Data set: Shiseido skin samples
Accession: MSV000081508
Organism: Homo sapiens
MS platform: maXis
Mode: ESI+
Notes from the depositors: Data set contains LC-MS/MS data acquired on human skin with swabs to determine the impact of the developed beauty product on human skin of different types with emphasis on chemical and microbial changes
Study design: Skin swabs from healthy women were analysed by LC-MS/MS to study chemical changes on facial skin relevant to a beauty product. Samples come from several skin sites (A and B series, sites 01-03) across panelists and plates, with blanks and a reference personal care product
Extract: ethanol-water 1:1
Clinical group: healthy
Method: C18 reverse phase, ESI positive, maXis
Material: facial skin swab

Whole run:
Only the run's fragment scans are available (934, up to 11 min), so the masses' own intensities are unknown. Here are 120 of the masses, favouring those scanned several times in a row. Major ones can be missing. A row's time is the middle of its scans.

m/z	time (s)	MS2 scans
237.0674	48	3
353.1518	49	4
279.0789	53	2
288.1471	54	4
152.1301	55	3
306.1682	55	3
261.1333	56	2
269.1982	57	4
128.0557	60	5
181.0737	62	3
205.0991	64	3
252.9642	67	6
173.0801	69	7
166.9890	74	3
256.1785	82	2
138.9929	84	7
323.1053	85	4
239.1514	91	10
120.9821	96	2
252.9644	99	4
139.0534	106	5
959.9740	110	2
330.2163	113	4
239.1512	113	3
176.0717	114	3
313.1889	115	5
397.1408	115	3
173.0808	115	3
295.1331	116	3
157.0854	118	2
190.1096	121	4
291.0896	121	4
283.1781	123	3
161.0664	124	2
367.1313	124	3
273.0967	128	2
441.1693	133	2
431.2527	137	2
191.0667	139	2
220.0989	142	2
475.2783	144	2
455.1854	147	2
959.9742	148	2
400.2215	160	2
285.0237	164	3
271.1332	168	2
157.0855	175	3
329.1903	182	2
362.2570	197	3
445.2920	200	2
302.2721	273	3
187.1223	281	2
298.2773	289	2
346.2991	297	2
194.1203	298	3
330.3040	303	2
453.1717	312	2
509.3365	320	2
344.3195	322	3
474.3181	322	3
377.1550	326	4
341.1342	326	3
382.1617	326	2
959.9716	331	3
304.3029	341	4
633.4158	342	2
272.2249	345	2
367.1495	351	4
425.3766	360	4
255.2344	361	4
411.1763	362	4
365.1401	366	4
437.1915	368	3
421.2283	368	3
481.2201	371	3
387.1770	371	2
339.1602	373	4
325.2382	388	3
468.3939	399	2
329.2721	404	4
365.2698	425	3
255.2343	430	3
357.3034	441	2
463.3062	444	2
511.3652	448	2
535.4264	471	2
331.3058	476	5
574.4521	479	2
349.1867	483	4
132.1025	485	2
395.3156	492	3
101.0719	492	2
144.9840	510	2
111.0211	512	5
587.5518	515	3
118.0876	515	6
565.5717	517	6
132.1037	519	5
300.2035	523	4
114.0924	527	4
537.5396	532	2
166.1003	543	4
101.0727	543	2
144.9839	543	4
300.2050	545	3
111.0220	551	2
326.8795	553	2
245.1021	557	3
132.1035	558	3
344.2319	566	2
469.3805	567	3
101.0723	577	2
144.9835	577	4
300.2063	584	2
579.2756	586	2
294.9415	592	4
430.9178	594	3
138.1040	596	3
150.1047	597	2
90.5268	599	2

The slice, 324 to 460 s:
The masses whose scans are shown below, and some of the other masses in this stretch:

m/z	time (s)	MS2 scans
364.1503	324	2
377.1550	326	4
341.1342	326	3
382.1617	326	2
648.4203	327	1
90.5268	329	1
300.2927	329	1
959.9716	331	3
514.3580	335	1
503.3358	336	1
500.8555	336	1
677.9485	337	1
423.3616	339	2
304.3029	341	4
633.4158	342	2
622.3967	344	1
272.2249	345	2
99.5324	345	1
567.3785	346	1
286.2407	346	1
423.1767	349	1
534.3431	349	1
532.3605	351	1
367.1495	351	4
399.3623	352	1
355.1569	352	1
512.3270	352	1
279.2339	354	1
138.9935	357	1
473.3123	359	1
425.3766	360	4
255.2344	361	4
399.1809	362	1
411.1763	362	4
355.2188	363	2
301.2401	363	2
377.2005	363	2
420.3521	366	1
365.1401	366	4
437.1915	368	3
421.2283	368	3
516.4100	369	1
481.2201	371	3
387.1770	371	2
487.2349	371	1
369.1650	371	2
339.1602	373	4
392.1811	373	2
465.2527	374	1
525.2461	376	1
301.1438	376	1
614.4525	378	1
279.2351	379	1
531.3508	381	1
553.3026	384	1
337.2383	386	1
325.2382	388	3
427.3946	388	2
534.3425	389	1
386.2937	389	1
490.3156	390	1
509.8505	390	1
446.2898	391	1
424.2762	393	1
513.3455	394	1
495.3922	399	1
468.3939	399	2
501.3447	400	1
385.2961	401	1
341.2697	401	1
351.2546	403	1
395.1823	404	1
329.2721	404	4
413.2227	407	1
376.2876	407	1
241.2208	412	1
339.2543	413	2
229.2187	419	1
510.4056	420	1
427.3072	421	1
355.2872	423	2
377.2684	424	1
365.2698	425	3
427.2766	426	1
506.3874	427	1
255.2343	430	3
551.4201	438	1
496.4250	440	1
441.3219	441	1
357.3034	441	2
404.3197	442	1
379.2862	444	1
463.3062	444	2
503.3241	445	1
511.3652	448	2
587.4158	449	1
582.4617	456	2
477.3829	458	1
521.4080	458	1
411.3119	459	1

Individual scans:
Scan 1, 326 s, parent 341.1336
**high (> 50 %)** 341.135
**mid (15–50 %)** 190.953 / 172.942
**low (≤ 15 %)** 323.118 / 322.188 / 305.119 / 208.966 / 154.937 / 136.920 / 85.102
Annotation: Low-mass fragments fit 85.102 C6H13+. No confident formula. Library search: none.

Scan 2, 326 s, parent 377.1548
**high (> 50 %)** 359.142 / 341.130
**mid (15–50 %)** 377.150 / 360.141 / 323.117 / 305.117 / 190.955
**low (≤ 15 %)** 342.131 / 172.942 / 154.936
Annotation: Tentative composition C22H21N2O4+. A better scan would help confirm this. Estimated probability 0.69.
Candidates for C22H20N2O4 [M+H]+, with the chance of each:
  0.24 2,5-bis(4-methylanilino)terephthalic acid, Cc1ccc(Nc2cc(C(=O)O)c(Nc3ccc(C)cc3)cc2C(=O)O)cc1
  0.06 2,5-bis(2-methylanilino)terephthalic acid, Cc1ccccc1Nc1cc(C(=O)O)c(Nc2ccccc2C)cc1C(=O)O
  0.70 none of these
Fragment ions:
  305.117: C20H17O3+ (loss of C2H4N2O)
  323.117: C22H15N2O+ (loss of 3 H2O)
  341.130: C22H17N2O2+ (loss of 2 H2O)
  359.142: C22H19N2O3+ (loss of H2O)
  377.150: C22H21N2O4+ (precursor)

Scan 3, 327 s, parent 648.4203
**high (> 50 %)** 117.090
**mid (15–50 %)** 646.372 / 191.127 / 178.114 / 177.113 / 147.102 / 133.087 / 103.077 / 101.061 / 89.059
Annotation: Low-mass fragments fit 103.077 C5H11O2+, 89.059 C4H9O2+. Possible markers: 89.059 (polyethylene glycol unit). No confident formula. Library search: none.

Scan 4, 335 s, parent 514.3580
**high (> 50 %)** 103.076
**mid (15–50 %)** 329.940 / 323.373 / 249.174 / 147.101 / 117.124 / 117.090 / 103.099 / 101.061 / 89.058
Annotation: Low-mass fragments fit 103.099 C3H11N4+, 101.061 C5H9O2+, 89.058 C4H9O2+. Possible markers: 89.058 (polyethylene glycol unit). No confident formula. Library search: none.

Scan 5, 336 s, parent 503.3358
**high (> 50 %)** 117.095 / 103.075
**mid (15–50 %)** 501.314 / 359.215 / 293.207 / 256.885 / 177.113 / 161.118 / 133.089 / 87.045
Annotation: Low-mass fragments fit 87.045 C4H7O2+. No confident formula. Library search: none.

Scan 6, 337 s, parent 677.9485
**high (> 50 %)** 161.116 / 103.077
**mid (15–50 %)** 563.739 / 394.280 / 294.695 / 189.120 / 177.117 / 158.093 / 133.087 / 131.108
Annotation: Low-mass fragments fit 103.077 C5H11O2+. No confident formula. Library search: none.

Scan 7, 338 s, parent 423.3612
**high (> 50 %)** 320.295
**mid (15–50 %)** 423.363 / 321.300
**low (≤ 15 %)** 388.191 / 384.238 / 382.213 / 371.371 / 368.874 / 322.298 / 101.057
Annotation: Tentative composition C25H47N2O3+. A better scan would help confirm this. Estimated probability 0.72.
Candidates for C25H46N2O3 [M+H]+, with the chance of each:
  0.28 CCCCCC=CCC=CCCCCCCCC(=O)NCCC[N+](C)(C)CC(=O)[O-]
  0.72 none of these
Fragment ions:
  320.295: C21H38NO+
  423.363: C25H47N2O3+ (precursor)

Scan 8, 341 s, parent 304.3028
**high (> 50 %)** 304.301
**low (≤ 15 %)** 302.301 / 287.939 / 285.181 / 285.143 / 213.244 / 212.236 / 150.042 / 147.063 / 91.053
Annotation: Benzododecinium, CCCCCCCCCCCC[N+](C)(C)Cc1ccccc1 or a close isomer (C21H38N, [M]+). Estimated probability 0.91. Likely class: Benzene and substituted derivatives.
Fragment ions:
  91.053: C7H7+
  212.236: C14H30N+ (loss of C7H8)
  304.301: C21H38N+ (precursor)

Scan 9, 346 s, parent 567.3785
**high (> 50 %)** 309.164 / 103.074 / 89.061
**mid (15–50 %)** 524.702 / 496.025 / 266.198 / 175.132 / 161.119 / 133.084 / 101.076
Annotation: Low-mass fragments fit 89.061 C4H9O2+. Possible markers: 89.061 (polyethylene glycol unit). No confident formula. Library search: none.

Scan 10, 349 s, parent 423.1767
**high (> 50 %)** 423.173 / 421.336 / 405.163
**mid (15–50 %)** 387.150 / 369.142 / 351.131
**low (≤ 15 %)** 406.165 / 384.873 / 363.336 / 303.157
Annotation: Losses from the precursor: H2O to 405.163, 3 H2O to 369.142. No confident formula. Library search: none.

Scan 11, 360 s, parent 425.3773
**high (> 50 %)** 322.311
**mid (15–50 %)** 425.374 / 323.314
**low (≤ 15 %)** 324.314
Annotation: [M+H]+ of C25H48N2O3; a weak lead is CCCCCCCCC=CCCCCCCCC(=O)NCCC[N+](C)(C)CC(=O)[O-] or something close to it. Estimated probability 0.69.
Fragment ions:
  322.311: C21H40NO+
  425.374: C25H49N2O3+ (precursor)

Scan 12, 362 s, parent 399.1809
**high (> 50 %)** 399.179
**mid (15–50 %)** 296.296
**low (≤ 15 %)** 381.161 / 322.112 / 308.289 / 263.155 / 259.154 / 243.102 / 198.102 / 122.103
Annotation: No confident formula. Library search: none.

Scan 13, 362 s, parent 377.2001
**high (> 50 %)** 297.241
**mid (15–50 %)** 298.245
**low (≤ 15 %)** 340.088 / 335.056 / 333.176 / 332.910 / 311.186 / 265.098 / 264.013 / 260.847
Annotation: Tentative composition C16H34NaO6S+. A better scan would help confirm this. Estimated probability 0.78.
Candidates for C16H34O6S [M+Na]+, with the chance of each:
  0.30 2-(2-dodecoxyethoxy)ethyl hydrogen sulfate, CCCCCCCCCCCCOCCOCCOS(=O)(=O)O
  0.70 none of these
Fragment ions:
  297.241: C16H34NaO3+ (loss of SO3)

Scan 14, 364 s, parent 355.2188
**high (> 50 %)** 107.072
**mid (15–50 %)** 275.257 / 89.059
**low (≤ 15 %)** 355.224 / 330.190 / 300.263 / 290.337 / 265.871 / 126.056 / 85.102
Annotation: [M+H]+ of C16H34O6S; a weak lead is 2-(2-dodecoxyethoxy)ethyl hydrogen sulfate, CCCCCCCCCCCCOCCOCCOS(=O)(=O)O or something close to it. A better scan would help confirm this. Estimated probability 0.56.
Fragment ions:
  85.102: C6H13+
  89.059: C4H9O2+
  107.072: C4H11O3+
  275.257: C16H35O3+ (loss of SO3)

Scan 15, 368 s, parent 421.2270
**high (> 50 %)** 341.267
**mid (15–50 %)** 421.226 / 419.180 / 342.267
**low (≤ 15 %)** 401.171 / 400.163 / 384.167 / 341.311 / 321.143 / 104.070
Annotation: C18H38NaO7S+; most likely C18H38O7S as [M+Na]+. No structure assigned. A better scan would help confirm this. Estimated probability 0.92.
Candidates for C18H38O7S [M+Na]+, with the chance of each:
  0.44 2-[2-(2-dodecoxyethoxy)ethoxy]ethyl hydrogen sulfate, CCCCCCCCCCCCOCCOCCOCCOS(=O)(=O)O
  0.56 none of these
Fragment ions:
  341.267: C18H38NaO4+ (loss of SO3)
  421.226: C18H38NaO7S+ (precursor)

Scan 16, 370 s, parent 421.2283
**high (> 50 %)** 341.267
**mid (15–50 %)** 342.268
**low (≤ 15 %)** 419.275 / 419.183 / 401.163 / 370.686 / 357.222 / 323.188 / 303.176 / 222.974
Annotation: C18H38NaO7S+; most likely C18H38O7S as [M+Na]+. No structure assigned. Estimated probability 0.95. Likely class: Organic sulfuric acids and derivatives.
Candidates for C18H38O7S [M+Na]+, with the chance of each:
  0.49 2-[2-(2-dodecoxyethoxy)ethoxy]ethyl hydrogen sulfate, CCCCCCCCCCCCOCCOCCOCCOS(=O)(=O)O
  0.51 none of these
Fragment ions:
  323.188: C15H31O5S+ (loss of C3H7NaO2)
  341.267: C18H38NaO4+ (loss of SO3)
  357.222: C17H34NaO6+ (loss of CH4OS)

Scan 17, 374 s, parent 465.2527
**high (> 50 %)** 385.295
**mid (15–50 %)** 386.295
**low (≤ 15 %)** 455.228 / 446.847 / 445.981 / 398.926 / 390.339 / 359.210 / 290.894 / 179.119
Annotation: Tentative composition C20H42NaO8S+. A better scan would help confirm this. Much of the strong signal is not assigned to this ion.

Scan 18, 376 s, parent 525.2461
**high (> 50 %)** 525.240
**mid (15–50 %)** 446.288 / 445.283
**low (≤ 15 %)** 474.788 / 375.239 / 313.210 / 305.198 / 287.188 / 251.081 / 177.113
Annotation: Formula candidates: C23H42O11P+, score 0.19. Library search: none.

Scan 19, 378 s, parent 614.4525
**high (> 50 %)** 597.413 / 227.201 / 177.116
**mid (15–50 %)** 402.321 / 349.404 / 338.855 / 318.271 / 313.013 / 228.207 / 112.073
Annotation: Tentative composition C30H64NO11+. A better scan would help confirm this.

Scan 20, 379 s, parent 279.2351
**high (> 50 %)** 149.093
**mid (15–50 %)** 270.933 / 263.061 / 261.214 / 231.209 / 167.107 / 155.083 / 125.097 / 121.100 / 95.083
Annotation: The ion is C18H31O2+. A better scan would help confirm this. Much of the strong signal is not assigned to this ion.

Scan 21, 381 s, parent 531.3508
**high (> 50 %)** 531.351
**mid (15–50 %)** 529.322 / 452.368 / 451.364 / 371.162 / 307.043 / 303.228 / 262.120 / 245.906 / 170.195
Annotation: The ion is C26H52NaO9+. This ion alone may not settle the call. Much of the strong signal is not assigned to this ion.

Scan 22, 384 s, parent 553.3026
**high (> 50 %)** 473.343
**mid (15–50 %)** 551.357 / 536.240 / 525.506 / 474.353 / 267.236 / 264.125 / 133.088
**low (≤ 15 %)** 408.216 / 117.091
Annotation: Tentative composition C24H50NaO10S+. A better scan would help confirm this.

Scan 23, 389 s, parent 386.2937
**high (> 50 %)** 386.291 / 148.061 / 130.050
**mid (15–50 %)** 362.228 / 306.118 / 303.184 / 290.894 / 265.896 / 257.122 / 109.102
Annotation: The ion is C21H40NO5+. A better scan would help confirm this. Much of the strong signal is not assigned to this ion.

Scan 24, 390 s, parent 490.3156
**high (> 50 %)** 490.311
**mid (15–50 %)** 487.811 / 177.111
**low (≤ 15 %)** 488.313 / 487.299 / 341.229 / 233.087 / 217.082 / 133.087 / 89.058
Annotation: Low-mass fragments fit 89.058 C4H9O2+. Possible markers: 89.058 (polyethylene glycol unit). No confident formula. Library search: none.

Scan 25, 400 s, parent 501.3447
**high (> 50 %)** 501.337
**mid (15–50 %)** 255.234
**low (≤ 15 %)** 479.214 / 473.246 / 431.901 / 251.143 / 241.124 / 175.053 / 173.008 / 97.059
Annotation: No confident formula. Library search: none.

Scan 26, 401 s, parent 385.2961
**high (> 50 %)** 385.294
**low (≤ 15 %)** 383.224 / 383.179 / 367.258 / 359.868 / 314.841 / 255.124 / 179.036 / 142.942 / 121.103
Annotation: The ion is C20H42NaO5+. This ion alone may not settle the call.

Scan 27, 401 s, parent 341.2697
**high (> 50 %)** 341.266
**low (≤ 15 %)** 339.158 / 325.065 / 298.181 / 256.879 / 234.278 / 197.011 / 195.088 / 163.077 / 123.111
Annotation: Tentative composition C18H38NaO4+. This ion alone may not settle the call.

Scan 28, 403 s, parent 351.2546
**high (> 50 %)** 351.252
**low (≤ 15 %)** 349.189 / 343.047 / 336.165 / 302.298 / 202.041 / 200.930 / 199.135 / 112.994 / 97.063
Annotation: The ion is C19H36NaO4+. This ion alone may not settle the call.

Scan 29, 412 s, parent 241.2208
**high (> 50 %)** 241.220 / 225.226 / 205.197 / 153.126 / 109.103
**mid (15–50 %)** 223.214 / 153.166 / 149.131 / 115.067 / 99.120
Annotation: No confident formula. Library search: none.

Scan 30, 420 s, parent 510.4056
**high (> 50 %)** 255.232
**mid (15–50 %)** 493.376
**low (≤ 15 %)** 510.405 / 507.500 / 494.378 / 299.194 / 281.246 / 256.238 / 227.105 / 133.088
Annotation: [M+NH4]+ of C26H52O8; a weak lead is CCCCCCCCCCCCCC(=O)OCCOCCOCCOCCOCCOCCO or something close to it. A better scan would help confirm this. Estimated probability 0.51.
Fragment ions:
  133.088: C6H13O3+
  255.232: C16H31O2+
  493.376: C26H53O8+ (loss of NH3)
  510.405: C26H56NO8+ (precursor)

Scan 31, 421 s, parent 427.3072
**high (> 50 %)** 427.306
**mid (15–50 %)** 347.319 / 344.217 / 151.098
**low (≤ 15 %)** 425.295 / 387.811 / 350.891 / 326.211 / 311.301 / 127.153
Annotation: Formula candidates: C24H43O6+, score 0.09. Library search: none.

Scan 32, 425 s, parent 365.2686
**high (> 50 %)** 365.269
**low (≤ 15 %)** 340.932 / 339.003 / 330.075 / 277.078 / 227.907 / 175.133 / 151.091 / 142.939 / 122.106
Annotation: Tentative composition C20H38NaO4+. This ion alone may not settle the call.

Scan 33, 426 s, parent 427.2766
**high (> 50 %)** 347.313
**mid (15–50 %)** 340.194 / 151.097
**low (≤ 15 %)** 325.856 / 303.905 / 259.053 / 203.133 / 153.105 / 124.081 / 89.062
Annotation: [M+H]+ of C20H42O7S; a weak lead is 2-[2-(2-tetradecoxyethoxy)ethoxy]ethyl hydrogen sulfate, CCCCCCCCCCCCCCOCCOCCOCCOS(=O)(=O)O or something close to it. A better scan would help confirm this. Estimated probability 0.57.
Fragment ions:
  89.062: C4H9O2+
  151.097: C6H15O4+
  347.313: C20H43O4+ (loss of SO3)

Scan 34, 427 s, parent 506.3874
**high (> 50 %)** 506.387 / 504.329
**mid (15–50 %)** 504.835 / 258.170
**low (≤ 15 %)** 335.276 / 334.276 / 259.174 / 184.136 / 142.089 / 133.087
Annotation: No confident formula. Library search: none.

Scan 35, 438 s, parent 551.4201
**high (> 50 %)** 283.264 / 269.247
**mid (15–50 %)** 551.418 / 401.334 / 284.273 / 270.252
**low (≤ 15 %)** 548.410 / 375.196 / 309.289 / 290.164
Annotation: C29H59O9+; most likely C29H58O9 as [M+H]+. No structure assigned. Estimated probability 0.87. Likely class: Glycerolipids. A better scan would help confirm this.
Candidates for C29H58O9 [M+H]+, with the chance of each:
  0.04 CCCCCCCCCCCCCCCC(=O)OCCOCC(COCCOCCOCCO)OCCO (in silico)
  0.04 CCCCCCCCCCCCCCCC(=O)OCCOCCOCC(O)COCCOCCOCCO (in silico)
  0.03 CCCCCCCCCCCCCCCC(=O)OCCOC(COCCO)COCCOCCOCCO (in silico)
  0.89 none of these
Fragment ions:
  269.247: C17H33O2+
  283.264: C18H35O2+
  551.418: C29H59O9+ (precursor)

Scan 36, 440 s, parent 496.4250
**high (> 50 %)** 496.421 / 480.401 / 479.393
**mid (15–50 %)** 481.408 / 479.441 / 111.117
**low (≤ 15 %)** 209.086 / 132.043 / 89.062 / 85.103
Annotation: Tentative composition C26H58NO7+. A better scan would help confirm this.

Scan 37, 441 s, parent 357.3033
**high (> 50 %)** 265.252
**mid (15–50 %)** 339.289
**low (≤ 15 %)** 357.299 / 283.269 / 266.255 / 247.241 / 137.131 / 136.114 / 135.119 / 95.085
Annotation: [M+H]+ of C21H40O4. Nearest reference: MG 18:1; the fit is partial. The chain is known only by its carbons and double bonds.
Fragment ions:
  95.085: C7H11+
  135.119: C10H15+
  137.131: C10H17+
  247.241: C18H31+
  265.252: C18H33O+ (loss of C3H8O3)
  339.289: C21H39O3+ (loss of H2O)
  357.299: C21H41O4+ (precursor)

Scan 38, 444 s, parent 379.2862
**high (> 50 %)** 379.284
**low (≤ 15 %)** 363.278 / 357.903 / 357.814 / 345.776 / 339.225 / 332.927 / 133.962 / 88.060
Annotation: Elutes with scan 37, and the two masses fit one molecule, C21H40O4, as [M+H]+ there and [M+Na]+ here. So this ion is probably C21H40NaO4+.

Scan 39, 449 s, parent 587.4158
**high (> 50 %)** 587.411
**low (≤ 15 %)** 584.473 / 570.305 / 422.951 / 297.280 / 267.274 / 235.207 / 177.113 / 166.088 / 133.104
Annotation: Tentative composition C30H60NaO9+. This ion alone may not settle the call.

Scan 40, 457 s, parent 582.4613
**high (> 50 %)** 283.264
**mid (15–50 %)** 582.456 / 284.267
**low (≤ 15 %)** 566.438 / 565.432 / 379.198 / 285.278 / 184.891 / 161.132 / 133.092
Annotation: Likely CCCCCCCCCCCCCCCC(=O)OCCOCCOCCOCCOCCOCCOCCO or a close isomer (C30H60O9, [M+NH4]+). Estimated probability 0.70.
Fragment ions:
  283.264: C18H35O2+
  285.278: C18H37O2+
  565.432: C30H61O9+ (loss of NH3)
  582.456: C30H64NO9+ (precursor)

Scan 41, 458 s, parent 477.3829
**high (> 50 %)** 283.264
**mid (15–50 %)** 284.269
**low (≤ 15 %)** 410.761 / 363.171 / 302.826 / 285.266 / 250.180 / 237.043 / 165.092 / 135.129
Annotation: Tentative composition C26H53O7+. This ion alone may not settle the call. Estimated probability 0.85.
Fragment ions:
  165.092: C10H13O2+
  283.264: C18H35O2+

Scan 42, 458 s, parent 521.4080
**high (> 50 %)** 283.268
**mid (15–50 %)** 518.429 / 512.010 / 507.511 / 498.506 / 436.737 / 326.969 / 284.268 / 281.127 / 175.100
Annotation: Tentative composition C28H57O8+. A better scan would help confirm this. Much of the strong signal is not assigned to this ion.

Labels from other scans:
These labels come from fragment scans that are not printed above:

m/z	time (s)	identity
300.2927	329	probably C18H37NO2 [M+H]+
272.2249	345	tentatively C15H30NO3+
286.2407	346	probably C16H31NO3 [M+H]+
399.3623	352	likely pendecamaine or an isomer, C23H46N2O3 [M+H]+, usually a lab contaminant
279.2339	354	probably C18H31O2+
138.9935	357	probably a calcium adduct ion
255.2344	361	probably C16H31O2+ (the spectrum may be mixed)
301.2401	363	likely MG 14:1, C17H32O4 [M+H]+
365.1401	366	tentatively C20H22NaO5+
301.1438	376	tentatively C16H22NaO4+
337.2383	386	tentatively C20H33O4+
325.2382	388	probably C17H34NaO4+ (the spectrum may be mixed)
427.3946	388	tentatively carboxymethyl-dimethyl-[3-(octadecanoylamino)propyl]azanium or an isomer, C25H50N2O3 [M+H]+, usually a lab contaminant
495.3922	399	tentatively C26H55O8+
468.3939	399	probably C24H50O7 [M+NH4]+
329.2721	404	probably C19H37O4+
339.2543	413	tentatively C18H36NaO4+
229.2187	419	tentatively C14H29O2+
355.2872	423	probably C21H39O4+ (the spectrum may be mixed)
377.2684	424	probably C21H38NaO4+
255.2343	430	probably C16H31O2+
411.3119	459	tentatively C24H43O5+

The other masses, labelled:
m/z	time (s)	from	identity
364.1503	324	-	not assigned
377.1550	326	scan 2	tentatively C22H21N2O4+
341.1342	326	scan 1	not assigned
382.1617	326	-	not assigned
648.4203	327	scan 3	not assigned
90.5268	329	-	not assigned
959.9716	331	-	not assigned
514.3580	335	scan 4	not assigned
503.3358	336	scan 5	not assigned
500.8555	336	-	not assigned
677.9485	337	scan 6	not assigned
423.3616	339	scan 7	tentatively C25H47N2O3+
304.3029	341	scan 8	Benzododecinium or an isomer, C21H38N [M]+, usually a lab contaminant
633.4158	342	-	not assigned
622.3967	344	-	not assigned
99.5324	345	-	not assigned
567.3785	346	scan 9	not assigned
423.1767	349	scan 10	not assigned
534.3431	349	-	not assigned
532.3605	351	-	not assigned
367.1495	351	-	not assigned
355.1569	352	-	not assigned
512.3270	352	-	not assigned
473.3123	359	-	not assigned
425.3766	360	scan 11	tentatively CCCCCCCCC=CCCCCCCCC(=O)NCCC[N+](C)(C)CC(=O)[O-] or an isomer, C25H48N2O3 [M+H]+, usually a lab contaminant
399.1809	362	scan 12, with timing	probably [M+2Na-H]+ of the molecule that gives 355.2188 (tentatively 2-(2-dodecoxyethoxy)ethyl hydrogen sulfate or an isomer), usually a lab contaminant
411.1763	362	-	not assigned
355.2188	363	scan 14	tentatively 2-(2-dodecoxyethoxy)ethyl hydrogen sulfate or an isomer, C16H34O6S [M+H]+, usually a lab contaminant
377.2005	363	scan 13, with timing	probably [M+Na]+ of the molecule that gives 355.2188 (tentatively 2-(2-dodecoxyethoxy)ethyl hydrogen sulfate or an isomer), usually a lab contaminant
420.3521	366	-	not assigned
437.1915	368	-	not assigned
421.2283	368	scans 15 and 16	probably C18H38O7S [M+Na]+
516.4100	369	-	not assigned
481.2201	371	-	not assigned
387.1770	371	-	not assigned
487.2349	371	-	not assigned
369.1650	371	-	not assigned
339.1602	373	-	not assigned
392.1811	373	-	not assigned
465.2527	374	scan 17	tentatively C20H42NaO8S+ (the spectrum may be mixed)
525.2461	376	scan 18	not assigned
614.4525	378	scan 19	tentatively C30H64NO11+
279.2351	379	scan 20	probably C18H31O2+ (the spectrum may be mixed)
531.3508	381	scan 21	probably C26H52NaO9+ (the spectrum may be mixed)
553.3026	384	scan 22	tentatively C24H50NaO10S+
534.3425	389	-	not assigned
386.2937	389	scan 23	probably C21H40NO5+ (the spectrum may be mixed)
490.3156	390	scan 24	not assigned
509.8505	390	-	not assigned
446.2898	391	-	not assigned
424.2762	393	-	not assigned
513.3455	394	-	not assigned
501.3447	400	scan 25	not assigned
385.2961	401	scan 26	probably C20H42NaO5+
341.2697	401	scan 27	tentatively C18H38NaO4+
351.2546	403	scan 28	probably C19H36NaO4+
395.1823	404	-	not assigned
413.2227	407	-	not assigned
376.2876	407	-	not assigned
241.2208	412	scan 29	not assigned
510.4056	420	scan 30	tentatively CCCCCCCCCCCCCC(=O)OCCOCCOCCOCCOCCOCCO or an isomer, C26H52O8 [M+NH4]+, usually a lab contaminant
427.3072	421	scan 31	not assigned
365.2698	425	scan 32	tentatively C20H38NaO4+
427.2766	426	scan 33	tentatively 2-[2-(2-tetradecoxyethoxy)ethoxy]ethyl hydrogen sulfate or an isomer, C20H42O7S [M+H]+, usually a lab contaminant
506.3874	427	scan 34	not assigned
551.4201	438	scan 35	probably C29H58O9 [M+H]+
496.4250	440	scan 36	tentatively C26H58NO7+
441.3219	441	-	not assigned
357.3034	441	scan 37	tentatively MG 18:1 or an isomer, C21H40O4 [M+H]+
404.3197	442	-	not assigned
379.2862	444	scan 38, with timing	probably [M+Na]+ of the molecule that gives 357.3034 (tentatively MG 18:1 or an isomer)
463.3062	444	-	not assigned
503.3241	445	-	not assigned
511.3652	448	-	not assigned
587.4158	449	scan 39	tentatively C30H60NaO9+
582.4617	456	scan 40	likely CCCCCCCCCCCCCCCC(=O)OCCOCCOCCOCCOCCOCCOCCO or an isomer, C30H60O9 [M+NH4]+, usually a lab contaminant
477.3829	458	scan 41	tentatively C26H53O7+
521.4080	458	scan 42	tentatively C28H57O8+ (the spectrum may be mixed)

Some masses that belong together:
- At 363 s, 3 masses probably come from one molecule, tentatively 2-(2-dodecoxyethoxy)ethyl hydrogen sulfate or an isomer (C16H34O6S), usually a lab contaminant: 355.2188 [M+H]+, 377.2005 [M+Na]+ and 399.1809 [M+2Na-H]+.
- At 441 s, 2 masses probably come from one molecule, tentatively MG 18:1 or an isomer (C21H40O4): 357.3034 [M+H]+ and 379.2862 [M+Na]+.